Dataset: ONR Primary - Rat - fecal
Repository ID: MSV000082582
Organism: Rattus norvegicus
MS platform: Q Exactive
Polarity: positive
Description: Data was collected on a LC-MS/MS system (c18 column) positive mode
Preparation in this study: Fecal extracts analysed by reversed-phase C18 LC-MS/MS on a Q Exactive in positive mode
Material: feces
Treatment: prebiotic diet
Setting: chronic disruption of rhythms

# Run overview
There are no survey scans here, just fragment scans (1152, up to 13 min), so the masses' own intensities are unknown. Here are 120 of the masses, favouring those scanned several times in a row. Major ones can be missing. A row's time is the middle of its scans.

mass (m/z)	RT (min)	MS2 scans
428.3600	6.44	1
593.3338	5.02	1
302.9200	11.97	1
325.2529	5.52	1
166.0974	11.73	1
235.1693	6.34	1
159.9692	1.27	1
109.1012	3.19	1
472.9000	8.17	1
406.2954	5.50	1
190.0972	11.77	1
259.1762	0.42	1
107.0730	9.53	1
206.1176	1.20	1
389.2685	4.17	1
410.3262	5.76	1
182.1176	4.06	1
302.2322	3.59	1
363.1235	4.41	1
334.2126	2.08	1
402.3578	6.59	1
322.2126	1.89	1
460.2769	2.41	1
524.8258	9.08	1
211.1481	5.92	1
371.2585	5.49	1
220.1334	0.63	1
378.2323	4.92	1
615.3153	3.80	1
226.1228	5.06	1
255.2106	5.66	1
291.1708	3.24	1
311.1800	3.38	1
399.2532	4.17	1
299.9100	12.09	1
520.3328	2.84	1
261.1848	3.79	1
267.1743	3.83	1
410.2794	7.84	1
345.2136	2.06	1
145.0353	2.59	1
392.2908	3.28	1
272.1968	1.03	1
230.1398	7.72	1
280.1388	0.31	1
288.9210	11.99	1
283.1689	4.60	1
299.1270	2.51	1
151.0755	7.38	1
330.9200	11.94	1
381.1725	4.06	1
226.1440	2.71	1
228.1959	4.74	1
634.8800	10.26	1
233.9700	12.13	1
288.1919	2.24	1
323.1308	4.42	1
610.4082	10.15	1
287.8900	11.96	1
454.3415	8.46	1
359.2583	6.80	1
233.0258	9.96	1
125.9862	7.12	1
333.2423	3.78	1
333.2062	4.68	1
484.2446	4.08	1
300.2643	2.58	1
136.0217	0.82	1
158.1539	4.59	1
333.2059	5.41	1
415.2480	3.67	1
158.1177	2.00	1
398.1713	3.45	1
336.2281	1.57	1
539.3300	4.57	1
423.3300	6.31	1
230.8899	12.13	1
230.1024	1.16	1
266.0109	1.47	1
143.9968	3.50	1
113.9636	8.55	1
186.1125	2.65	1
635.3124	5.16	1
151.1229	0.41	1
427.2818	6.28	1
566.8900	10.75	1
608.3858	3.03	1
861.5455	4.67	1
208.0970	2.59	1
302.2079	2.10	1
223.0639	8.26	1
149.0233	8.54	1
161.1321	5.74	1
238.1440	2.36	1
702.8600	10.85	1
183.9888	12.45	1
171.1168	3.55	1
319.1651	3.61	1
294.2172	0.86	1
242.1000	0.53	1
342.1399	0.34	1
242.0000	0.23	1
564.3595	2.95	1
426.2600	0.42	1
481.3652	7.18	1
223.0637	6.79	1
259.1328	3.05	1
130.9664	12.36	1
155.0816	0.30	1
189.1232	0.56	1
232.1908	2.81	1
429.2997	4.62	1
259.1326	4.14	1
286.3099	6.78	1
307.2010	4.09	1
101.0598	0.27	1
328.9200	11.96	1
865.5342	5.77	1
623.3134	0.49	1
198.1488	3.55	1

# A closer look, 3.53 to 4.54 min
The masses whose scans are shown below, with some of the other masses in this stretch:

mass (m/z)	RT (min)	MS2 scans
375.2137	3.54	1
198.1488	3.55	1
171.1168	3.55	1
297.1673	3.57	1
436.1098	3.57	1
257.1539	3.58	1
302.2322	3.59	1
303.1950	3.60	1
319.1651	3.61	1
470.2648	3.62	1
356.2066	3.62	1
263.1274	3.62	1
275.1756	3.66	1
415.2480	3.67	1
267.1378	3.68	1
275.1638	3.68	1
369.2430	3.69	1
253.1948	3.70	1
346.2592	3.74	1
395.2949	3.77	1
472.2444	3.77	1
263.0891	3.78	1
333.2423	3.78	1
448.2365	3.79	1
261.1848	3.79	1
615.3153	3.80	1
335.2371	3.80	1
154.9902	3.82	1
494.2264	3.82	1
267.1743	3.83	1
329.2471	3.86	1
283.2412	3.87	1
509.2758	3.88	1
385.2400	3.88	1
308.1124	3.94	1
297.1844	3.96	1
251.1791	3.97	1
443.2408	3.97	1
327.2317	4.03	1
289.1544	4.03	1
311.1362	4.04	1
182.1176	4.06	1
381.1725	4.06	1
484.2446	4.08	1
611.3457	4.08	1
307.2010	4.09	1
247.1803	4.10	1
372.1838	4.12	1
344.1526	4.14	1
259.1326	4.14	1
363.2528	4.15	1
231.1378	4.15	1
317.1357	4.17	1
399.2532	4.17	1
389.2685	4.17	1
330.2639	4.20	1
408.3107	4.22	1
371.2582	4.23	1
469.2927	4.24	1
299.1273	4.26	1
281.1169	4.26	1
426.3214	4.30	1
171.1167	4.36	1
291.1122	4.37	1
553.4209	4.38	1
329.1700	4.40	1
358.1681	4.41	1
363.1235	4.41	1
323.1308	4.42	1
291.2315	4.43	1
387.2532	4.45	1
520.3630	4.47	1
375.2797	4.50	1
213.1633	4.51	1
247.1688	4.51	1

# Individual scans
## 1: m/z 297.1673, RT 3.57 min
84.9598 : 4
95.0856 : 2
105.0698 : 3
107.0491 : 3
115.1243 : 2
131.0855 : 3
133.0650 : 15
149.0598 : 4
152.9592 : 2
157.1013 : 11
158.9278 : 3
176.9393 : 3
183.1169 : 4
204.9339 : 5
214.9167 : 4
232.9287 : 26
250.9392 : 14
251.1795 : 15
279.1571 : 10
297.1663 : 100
Tentative composition C14H26NaO5+.

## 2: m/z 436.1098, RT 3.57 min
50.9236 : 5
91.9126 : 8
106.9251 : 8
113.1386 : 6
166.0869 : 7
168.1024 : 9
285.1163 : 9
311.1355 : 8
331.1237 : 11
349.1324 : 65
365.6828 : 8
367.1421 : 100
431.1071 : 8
Small ions: 168.1024 C9H14NO2+, 166.0869 C9H12NO2+.

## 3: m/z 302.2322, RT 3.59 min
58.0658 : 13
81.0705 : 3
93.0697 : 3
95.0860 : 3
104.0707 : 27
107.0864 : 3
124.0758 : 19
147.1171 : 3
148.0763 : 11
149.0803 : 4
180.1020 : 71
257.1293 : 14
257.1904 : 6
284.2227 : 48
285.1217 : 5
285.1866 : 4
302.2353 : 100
Mass differences fit H2O to 284.2227. Candidate ion formulas, none certain: C16H32NO4+, score 0.94. If right, neutral C16H31NO4, [M+H]+. If C16H32NO4+: assigned product ions: 284.2227 C16H30NO3+, 148.0763 C9H10NO+, 147.1171 C11H15+, 124.0758 C7H10NO+, 107.0864 C8H11+, 104.0707 C4H10NO2+, 95.0860 C7H11+, 93.0697 C7H9+, 81.0705 C6H9+, 58.0658 C3H8N+.

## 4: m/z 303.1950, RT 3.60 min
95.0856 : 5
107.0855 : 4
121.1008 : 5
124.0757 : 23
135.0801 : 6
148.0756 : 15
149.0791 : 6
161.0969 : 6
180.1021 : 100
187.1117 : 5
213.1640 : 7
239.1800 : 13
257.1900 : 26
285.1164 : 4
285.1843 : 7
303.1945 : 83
Tentative composition C19H27O3+. Another ion of the same compound would help confirm this. Much of the strong signal is not assigned to this ion.

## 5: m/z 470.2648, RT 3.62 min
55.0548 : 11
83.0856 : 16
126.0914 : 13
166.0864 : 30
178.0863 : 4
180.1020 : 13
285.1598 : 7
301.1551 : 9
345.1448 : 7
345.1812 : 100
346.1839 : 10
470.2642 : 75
Tentative composition C26H36N3O5+. Possibly formed in the source. Estimated probability 0.88.
Peak formulas, by exact mass:
- 470.2642: C26H36N3O5+ precursor
- 345.1812: C19H25N2O4+
- 345.1448: C18H21N2O5+
- 301.1551: C17H21N2O3+
- 285.1598: C17H21N2O2+
- 180.1020: C10H14NO2+
- 178.0863: C10H12NO2+
- 166.0864: C9H12NO2+
- 126.0914: C7H12NO+
- 83.0856: C6H11+
- 55.0548: C4H7+

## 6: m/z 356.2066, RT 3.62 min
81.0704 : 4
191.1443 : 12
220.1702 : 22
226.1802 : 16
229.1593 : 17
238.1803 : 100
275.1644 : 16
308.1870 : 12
Likely formula C18H29NO6 ([M+H]+, ion C18H30NO6+). Estimated probability 0.71.
Peak formulas, by exact mass:
- 308.1870: C17H26NO4+ (CH4O2 lost)
- 275.1644: C17H23O3+
- 238.1803: C14H24NO2+
- 229.1593: C16H21O+
- 226.1802: C13H24NO2+
- 220.1702: C14H22NO+
- 191.1443: C13H19O+
- 81.0704: C6H9+

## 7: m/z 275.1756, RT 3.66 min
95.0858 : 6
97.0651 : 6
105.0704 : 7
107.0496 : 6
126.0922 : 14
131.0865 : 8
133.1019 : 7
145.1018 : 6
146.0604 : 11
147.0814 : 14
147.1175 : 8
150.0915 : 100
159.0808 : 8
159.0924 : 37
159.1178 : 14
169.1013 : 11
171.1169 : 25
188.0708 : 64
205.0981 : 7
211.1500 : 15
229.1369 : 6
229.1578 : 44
Small ions: 171.1169 C13H15+, 169.1013 C13H13+, 159.0924 C10H11N2+, 150.0915 C9H12NO+, 147.1175 C11H15+, 145.1018 C11H13+, 133.1019 C10H13+, 107.0496 C7H7O+, 105.0704 C8H9+, 97.0651 C6H9O+, 95.0858 C7H11+. Possible markers: 159.0924 (tryptophan immonium).

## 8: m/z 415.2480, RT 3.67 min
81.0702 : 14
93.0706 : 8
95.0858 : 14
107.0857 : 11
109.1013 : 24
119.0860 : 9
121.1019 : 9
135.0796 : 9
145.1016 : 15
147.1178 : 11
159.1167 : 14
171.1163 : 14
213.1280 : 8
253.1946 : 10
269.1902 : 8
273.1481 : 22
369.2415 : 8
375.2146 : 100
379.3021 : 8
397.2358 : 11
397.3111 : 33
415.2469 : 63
Ion formula C25H35O5+; adduct and structure open. A better scan would help confirm this.

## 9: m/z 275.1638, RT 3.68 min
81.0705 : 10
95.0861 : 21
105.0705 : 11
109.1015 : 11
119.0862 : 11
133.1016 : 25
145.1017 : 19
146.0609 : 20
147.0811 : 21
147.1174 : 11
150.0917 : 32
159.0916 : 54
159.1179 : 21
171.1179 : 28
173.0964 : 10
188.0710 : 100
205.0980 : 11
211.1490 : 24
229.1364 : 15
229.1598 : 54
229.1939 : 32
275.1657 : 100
Tentative composition C17H23O3+. Estimated probability 0.65.
Peak formulas, by exact mass:
- 275.1657: C17H23O3+ precursor
- 229.1598: C16H21O+ (CH2O2 lost)
- 211.1490: C16H19+ (CH2O2 + H2O lost)
- 173.0964: C12H13O+
- 171.1179: C13H15+
- 159.1179: C12H15+
- 147.1174: C11H15+
- 147.0811: C10H11O+
- 145.1017: C11H13+
- 133.1016: C10H13+
- 119.0862: C9H11+
- 109.1015: C8H13+
- 105.0705: C8H9+
- 95.0861: C7H11+
- 81.0705: C6H9+
Possible structures for C17H22O3 [M+H]+ (probability):
- 0.14 CC1(C(=O)O)CCCC2(C)C3=CC(=O)CCC3=CCC12
- 0.08 CC12CCCC3(OC1=O)C2CCC1=CC(=O)CCC13C
- 0.05 CC12CCC(=O)C=C1CCC1C2=CCCC1(C)C(=O)O
- 0.73 not listed

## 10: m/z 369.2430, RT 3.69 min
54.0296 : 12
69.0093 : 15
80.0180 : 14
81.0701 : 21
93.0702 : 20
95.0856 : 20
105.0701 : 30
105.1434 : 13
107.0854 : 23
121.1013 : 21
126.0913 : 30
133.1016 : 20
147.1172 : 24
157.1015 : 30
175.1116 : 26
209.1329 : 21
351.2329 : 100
Tentative composition C24H33O3+. Estimated probability 0.65.
Peak formulas, by exact mass:
- 351.2329: C24H31O2+ (H2O lost)
- 209.1329: C16H17+
- 175.1116: C12H15O+
- 157.1015: C12H13+
- 147.1172: C11H15+
- 133.1016: C10H13+
- 121.1013: C9H13+
- 107.0854: C8H11+
- 105.0701: C8H9+
- 95.0856: C7H11+
- 93.0702: C7H9+
- 81.0701: C6H9+

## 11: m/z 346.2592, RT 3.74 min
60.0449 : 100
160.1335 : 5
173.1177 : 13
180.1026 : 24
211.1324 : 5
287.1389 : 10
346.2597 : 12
Tentative composition C18H36NO5+. A better scan would help confirm this. Estimated probability 0.85.
Peak formulas, by exact mass:
- 346.2597: C18H36NO5+ precursor
- 180.1026: C10H14NO2+
- 173.1177: C9H17O3+
- 160.1335: C8H18NO2+
- 60.0449: C2H6NO+

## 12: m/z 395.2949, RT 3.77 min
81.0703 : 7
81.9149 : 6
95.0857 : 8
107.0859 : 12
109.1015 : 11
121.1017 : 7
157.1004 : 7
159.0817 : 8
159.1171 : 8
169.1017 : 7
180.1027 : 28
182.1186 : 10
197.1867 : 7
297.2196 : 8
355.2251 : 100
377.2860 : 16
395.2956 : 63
Ion formula C27H39O2+; adduct and structure open. A better scan would help confirm this.

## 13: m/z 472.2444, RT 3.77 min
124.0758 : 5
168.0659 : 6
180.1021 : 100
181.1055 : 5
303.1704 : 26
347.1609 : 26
Tentative composition C25H34N3O6+. A better scan would help confirm this. Estimated probability 0.86.
Peak formulas, by exact mass:
- 347.1609: C18H23N2O5+
- 303.1704: C17H23N2O3+
- 180.1021: C10H14NO2+
- 168.0659: C8H10NO3+
- 124.0758: C7H10NO+

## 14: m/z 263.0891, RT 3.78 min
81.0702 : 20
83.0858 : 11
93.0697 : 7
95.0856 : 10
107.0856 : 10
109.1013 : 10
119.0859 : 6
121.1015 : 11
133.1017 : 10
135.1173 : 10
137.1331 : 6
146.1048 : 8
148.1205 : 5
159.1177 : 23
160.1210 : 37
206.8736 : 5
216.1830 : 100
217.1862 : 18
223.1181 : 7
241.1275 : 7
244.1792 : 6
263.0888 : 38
Tentative composition C12H16NaO5+. Much of the strong signal is not assigned to this ion.

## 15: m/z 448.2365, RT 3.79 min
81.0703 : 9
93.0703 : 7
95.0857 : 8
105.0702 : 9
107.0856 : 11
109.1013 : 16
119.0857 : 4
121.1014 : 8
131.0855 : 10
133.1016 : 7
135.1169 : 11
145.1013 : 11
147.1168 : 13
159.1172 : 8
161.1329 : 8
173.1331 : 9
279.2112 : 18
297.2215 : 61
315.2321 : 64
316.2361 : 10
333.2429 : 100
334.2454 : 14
Likely formula C21H34O7S ([M+NH4]+, ion C21H38NO7S+).

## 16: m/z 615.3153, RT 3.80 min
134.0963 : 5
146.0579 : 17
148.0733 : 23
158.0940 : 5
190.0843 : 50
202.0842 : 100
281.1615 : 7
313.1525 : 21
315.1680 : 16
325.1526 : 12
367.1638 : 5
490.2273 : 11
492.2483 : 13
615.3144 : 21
[M+Na]+ of C33H44N4O6; best candidate, uncertain: Urobilinogen, CCC1=C(C)C(Cc2[nH]c(Cc3[nH]c(CC4NC(=O)C(C)=C4CC)c(C)c3CCC(=O)O)c(CCC(=O)O)c2C)NC1=O. Estimated probability 0.67. Likely class: Tetrapyrroles and derivatives.
Peak formulas, by exact mass:
- 615.3144: C33H44N4NaO6+ precursor
- 367.1638: C19H24N2NaO4+
- 325.1526: C17H22N2NaO3+
- 315.1680: C16H24N2NaO3+
- 313.1525: C16H22N2NaO3+
- 281.1615: C13H21N4O3+
- 202.0842: C10H13NNaO2+
- 190.0843: C9H13NNaO2+
- 158.0940: C9H13NNa+
- 148.0733: C7H11NNaO+
- 146.0579: C7H9NNaO+
- 134.0963: C9H12N+
Possible structures for C33H44N4O6 [M+Na]+ (probability):
- 0.67 Urobilinogen, CCC1=C(C)C(Cc2[nH]c(Cc3[nH]c(CC4NC(=O)C(C)=C4CC)c(C)c3CCC(=O)O)c(CCC(=O)O)c2C)NC1=O
- 0.08 CCC1=C(C)C(Cc2[nH]c(Cc3[nH]c(CC4NC(=O)C(CC)=C4C)c(C)c3CCC(=O)O)c(CCC(=O)O)c2C)NC1=O
- 0.25 not listed

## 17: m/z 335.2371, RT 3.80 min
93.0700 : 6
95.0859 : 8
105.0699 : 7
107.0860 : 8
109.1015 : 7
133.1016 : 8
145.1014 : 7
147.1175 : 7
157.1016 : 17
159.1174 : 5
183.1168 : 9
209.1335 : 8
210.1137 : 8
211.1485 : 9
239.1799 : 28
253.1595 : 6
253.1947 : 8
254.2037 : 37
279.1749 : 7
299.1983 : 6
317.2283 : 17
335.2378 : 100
Tentative composition C24H31O+. Estimated probability 0.80.
Peak formulas, by exact mass:
- 335.2378: C24H31O+ precursor
- 279.1749: C20H23O+ (C4H8 lost)
- 254.2037: C19H26+•
- 253.1947: C19H25+ (C5H6O lost)
- 253.1595: C18H21O+ (C6H10 lost)
- 239.1799: C18H23+ (C6H8O lost)
- 211.1485: C16H19+
- 209.1335: C16H17+
- 183.1168: C14H15+
- 159.1174: C12H15+
- 157.1016: C12H13+
- 147.1175: C11H15+
- 145.1014: C11H13+
- 133.1016: C10H13+
- 109.1015: C8H13+
- 107.0860: C8H11+
- 105.0699: C8H9+
- 95.0859: C7H11+
- 93.0700: C7H9+

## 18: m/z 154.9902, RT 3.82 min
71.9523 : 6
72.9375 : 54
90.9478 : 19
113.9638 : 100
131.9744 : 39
Likely inorganic or metal-containing ion. Estimated probability 0.80.

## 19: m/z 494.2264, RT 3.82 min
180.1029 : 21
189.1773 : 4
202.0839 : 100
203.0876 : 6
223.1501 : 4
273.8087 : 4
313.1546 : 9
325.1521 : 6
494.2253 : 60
Tentative composition C25H33N3NaO6+. Another ion of the same compound would help confirm this. Estimated probability 0.54.
Peak formulas, by exact mass:
- 494.2253: C25H33N3NaO6+ precursor
- 325.1521: C17H22N2NaO3+
- 313.1546: C18H21N2O3+
- 202.0839: C10H13NNaO2+
- 180.1029: C10H14NO2+

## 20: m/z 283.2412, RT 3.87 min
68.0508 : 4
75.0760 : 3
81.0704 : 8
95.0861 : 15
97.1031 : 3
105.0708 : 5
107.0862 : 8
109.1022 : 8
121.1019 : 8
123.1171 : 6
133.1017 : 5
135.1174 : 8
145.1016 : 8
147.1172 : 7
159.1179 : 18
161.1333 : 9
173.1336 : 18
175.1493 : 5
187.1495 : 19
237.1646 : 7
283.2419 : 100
Ion formula C21H31+; adduct and structure open. Estimated probability 0.95.
Peak formulas, by exact mass:
- 283.2419: C21H31+ precursor
- 175.1493: C13H19+
- 173.1336: C13H17+
- 161.1333: C12H17+
- 159.1179: C12H15+
- 147.1172: C11H15+
- 145.1016: C11H13+
- 135.1174: C10H15+
- 133.1017: C10H13+
- 123.1171: C9H15+
- 121.1019: C9H13+
- 109.1022: C8H13+
- 107.0862: C8H11+
- 105.0708: C8H9+
- 95.0861: C7H11+
- 81.0704: C6H9+
Possible structures for C21H34O2 [M+H-2H2O]+ (probability):
- 0.15 C=CC1CCC2C3C(O)CC4CC(O)CCC4(C)C3CCC12C
- 0.09 C=CC1CCC2C3CCC4CC(O)CCC4(C)C3CC(O)C12C
- 0.76 not listed

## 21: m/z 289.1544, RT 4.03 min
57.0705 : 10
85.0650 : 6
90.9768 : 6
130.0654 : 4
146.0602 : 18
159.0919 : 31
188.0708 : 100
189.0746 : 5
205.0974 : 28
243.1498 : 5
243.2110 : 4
[M+H]+, C16H20N2O3, CCCCC(=O)NC(Cc1c[nH]c2ccccc12)C(=O)O, Trp-C5:0 [level 2].
Peak formulas, by exact mass:
- 243.1498: C15H19N2O+ (CH2O2 lost)
- 205.0974: C11H13N2O2+ (*NC(Cc1c[nH]c2ccccc12)C(=O)O)
- 188.0708: C11H10NO2+ (*C(Cc1c[nH]c2ccccc12)C(=O)O)
- 159.0919: C10H11N2+ tryptophan immonium
- 146.0602: C9H8NO+
- 130.0654: C9H8N+ indolylmethyl (quinolinium)
- 85.0650: C5H9O+ (*C(=O)CCCC)
- 57.0705: C4H9+ (*CCCC)

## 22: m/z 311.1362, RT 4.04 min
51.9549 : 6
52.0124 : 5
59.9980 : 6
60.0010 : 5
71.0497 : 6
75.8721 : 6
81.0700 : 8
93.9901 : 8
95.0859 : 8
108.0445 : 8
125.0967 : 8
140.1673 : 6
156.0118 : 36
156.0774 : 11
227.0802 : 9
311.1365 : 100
Comes out with scan 21, and together they fit one molecule, C16H20N2O3, as [M+H]+ there and [M+Na]+ here. That would make the ion C16H20N2NaO3+.
Peak formulas, by exact mass:
- 311.1365: C16H20N2NaO3+ precursor
- 227.0802: C11H12N2NaO2+ (C5H8O lost)
- 125.0967: C8H13O+
- 108.0445: C6H6NO+
- 95.0859: C7H11+
- 93.9901: C2HNNaO2+
- 81.0700: C6H9+
- 71.0497: C4H7O+

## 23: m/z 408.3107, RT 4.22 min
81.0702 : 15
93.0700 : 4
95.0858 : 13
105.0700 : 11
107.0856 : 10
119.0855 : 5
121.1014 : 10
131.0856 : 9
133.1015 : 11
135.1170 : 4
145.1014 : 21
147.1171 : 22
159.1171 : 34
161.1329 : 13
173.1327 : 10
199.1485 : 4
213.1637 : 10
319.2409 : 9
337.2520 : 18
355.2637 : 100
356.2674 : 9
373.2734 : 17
[M+NH4]+ of C24H38O4; a weak lead is 7alpha-hydroxy-3-oxo-5beta-cholan-24-oate, CC(CCC(=O)O)C1CCC2C3C(O)CC4CC(=O)CCC4(C)C3CCC12C or something close to it. Estimated probability 0.66. Likely class: Steroids and steroid derivatives.
Peak formulas, by exact mass:
- 373.2734: C24H37O3+ (H2O + NH3 lost)
- 355.2637: C24H35O2+ (2 H2O + NH3 lost)
- 337.2520: C24H33O+
- 213.1637: C16H21+
- 199.1485: C15H19+
- 173.1327: C13H17+
- 161.1329: C12H17+
- 159.1171: C12H15+
- 147.1171: C11H15+
- 145.1014: C11H13+
- 135.1170: C10H15+
- 133.1015: C10H13+
- 131.0856: C10H11+
- 121.1014: C9H13+
- 119.0855: C9H11+
- 107.0856: C8H11+
- 105.0700: C8H9+
- 95.0858: C7H11+
- 93.0700: C7H9+
- 81.0702: C6H9+

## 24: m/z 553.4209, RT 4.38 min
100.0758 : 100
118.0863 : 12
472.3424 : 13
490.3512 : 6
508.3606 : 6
Likely formula C31H53NO6 ([M+NH4]+, ion C31H57N2O6+). Estimated probability 0.73.
Peak formulas, by exact mass:
- 472.3424: C29H46NO4+
- 118.0863: C5H12NO2+
- 100.0758: C5H10NO+

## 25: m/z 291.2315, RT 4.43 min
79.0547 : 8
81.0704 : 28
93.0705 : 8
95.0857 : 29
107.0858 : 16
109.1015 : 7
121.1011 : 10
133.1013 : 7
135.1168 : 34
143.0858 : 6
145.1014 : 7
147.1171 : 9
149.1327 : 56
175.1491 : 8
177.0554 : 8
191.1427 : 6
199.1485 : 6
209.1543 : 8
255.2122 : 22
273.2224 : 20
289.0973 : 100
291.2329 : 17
Ion formula C19H31O2+; adduct and structure open. Estimated probability 1.00.
Peak formulas, by exact mass:
- 291.2329: C19H31O2+ precursor
- 273.2224: C19H29O+ (H2O lost)
- 209.1543: C13H21O2+ (C6H10 lost)
- 191.1427: C13H19O+
- 175.1491: C13H19+
- 149.1327: C11H17+
- 147.1171: C11H15+
- 145.1014: C11H13+
- 143.0858: C11H11+
- 135.1168: C10H15+
- 133.1013: C10H13+
- 121.1011: C9H13+
- 109.1015: C8H13+
- 107.0858: C8H11+
- 95.0857: C7H11+
- 93.0705: C7H9+
- 81.0704: C6H9+
- 79.0547: C6H7+
Possible structures for C19H30O2 [M+H]+ (probability):
- 0.11 androst-5-en-3beta,17beta-diol, CC12CCC(O)CC1=CCC1C2CCC2(C)C(O)CCC12
- 0.89 not listed

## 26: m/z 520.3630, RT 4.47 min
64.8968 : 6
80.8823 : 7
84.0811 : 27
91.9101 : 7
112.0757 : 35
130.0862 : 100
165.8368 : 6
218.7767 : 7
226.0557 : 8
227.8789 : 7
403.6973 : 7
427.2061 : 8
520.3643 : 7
Candidate ion formulas, none certain: C30H50NO6+, score 0.63. If C30H50NO6+: fragment formulas: 130.0862 C6H12NO2+, 112.0757 C6H10NO+, 84.0811 C5H10N+.

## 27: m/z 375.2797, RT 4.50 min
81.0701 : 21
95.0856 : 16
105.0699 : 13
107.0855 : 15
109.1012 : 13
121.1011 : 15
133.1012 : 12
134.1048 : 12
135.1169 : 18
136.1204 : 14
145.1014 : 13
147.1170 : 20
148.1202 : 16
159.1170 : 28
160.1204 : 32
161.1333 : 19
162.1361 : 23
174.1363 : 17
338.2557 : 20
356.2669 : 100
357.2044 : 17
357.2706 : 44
Small ions: 159.1170 C12H15+, 147.1170 C11H15+, 145.1014 C11H13+, 135.1169 C10H15+, 133.1012 C10H13+, 121.1011 C9H13+, 109.1012 C8H13+, 107.0855 C8H11+, 105.0699 C8H9+, 95.0856 C7H11+, 81.0701 C6H9+.

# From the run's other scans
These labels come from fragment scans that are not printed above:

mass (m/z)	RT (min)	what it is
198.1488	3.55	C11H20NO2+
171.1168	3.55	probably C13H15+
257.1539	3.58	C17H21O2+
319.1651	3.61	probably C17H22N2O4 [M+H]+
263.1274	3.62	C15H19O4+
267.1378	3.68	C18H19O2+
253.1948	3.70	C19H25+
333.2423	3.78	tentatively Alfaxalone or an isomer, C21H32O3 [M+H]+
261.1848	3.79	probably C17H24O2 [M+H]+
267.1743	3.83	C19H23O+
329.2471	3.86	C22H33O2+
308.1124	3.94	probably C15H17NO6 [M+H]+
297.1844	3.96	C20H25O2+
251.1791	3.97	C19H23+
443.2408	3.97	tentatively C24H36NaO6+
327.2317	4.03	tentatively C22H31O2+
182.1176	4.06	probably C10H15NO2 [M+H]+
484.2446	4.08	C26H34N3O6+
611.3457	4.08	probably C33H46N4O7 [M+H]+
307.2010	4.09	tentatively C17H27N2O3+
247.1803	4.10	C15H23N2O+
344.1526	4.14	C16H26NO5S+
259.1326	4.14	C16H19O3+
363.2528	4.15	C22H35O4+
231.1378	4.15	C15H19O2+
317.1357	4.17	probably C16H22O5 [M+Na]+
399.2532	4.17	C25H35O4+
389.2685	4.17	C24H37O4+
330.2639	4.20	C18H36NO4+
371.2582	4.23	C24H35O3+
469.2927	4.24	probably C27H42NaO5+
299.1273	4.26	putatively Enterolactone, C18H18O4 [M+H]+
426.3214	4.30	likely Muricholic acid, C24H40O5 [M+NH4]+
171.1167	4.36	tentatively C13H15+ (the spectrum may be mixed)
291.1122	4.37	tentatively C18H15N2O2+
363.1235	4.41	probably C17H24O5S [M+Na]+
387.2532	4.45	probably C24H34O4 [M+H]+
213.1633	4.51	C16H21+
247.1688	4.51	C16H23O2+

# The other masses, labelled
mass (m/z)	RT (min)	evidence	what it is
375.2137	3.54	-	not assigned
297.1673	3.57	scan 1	tentatively C14H26NaO5+
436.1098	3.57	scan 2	not assigned
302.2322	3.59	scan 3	not assigned
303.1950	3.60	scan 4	tentatively C19H27O3+ (the spectrum may be mixed)
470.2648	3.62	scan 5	tentatively C26H36N3O5+
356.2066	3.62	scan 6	probably C18H29NO6 [M+H]+
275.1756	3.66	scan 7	not assigned
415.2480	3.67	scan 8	probably C25H35O5+
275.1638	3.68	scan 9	tentatively C17H23O3+
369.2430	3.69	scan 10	tentatively C24H33O3+
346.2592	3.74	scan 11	tentatively C18H36NO5+
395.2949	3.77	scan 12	probably C27H39O2+
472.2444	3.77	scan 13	tentatively C25H34N3O6+
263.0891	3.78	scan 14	tentatively C12H16NaO5+ (the spectrum may be mixed)
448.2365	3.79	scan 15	probably C21H34O7S [M+NH4]+
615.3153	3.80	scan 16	tentatively Urobilinogen, C33H44N4O6 [M+Na]+
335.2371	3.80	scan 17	tentatively C24H31O+
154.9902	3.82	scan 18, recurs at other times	probably an inorganic or metal-containing ion (perhaps background, or a peak's tail)
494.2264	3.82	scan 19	tentatively C25H33N3NaO6+
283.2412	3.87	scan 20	C21H31+
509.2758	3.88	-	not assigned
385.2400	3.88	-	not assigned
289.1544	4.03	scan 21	putatively Trp-C5:0, C16H20N2O3 [M+H]+
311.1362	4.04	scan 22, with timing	probably [M+Na]+ of the molecule that gives 289.1544 (putatively Trp-C5:0)
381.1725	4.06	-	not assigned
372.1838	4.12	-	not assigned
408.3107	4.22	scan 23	tentatively 7alpha-hydroxy-3-oxo-5beta-cholan-24-oate or an isomer, C24H38O4 [M+NH4]+
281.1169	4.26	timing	probably [M+H-H2O]+ of the molecule that gives 299.1273 (putatively Enterolactone)
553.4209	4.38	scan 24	probably C31H53NO6 [M+NH4]+
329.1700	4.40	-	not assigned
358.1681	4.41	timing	probably [M+NH4]+ of the molecule that gives 363.1235 (C17H24O5S)
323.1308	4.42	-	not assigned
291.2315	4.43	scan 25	C19H31O2+
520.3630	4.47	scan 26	not assigned
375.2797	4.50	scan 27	not assigned

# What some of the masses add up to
- At 4.03 min, 2 masses probably come from one molecule, putatively Trp-C5:0 (C16H20N2O3): 289.1544 [M+H]+ and 311.1362 [M+Na]+.
- At 4.26 min, 2 masses probably come from one molecule, putatively Enterolactone (C18H18O4): 299.1273 [M+H]+ and 281.1169 [M+H-H2O]+.
- At 4.41 min, 2 masses probably come from one molecule, C17H24O5S: 363.1235 [M+Na]+ and 358.1681 [M+NH4]+.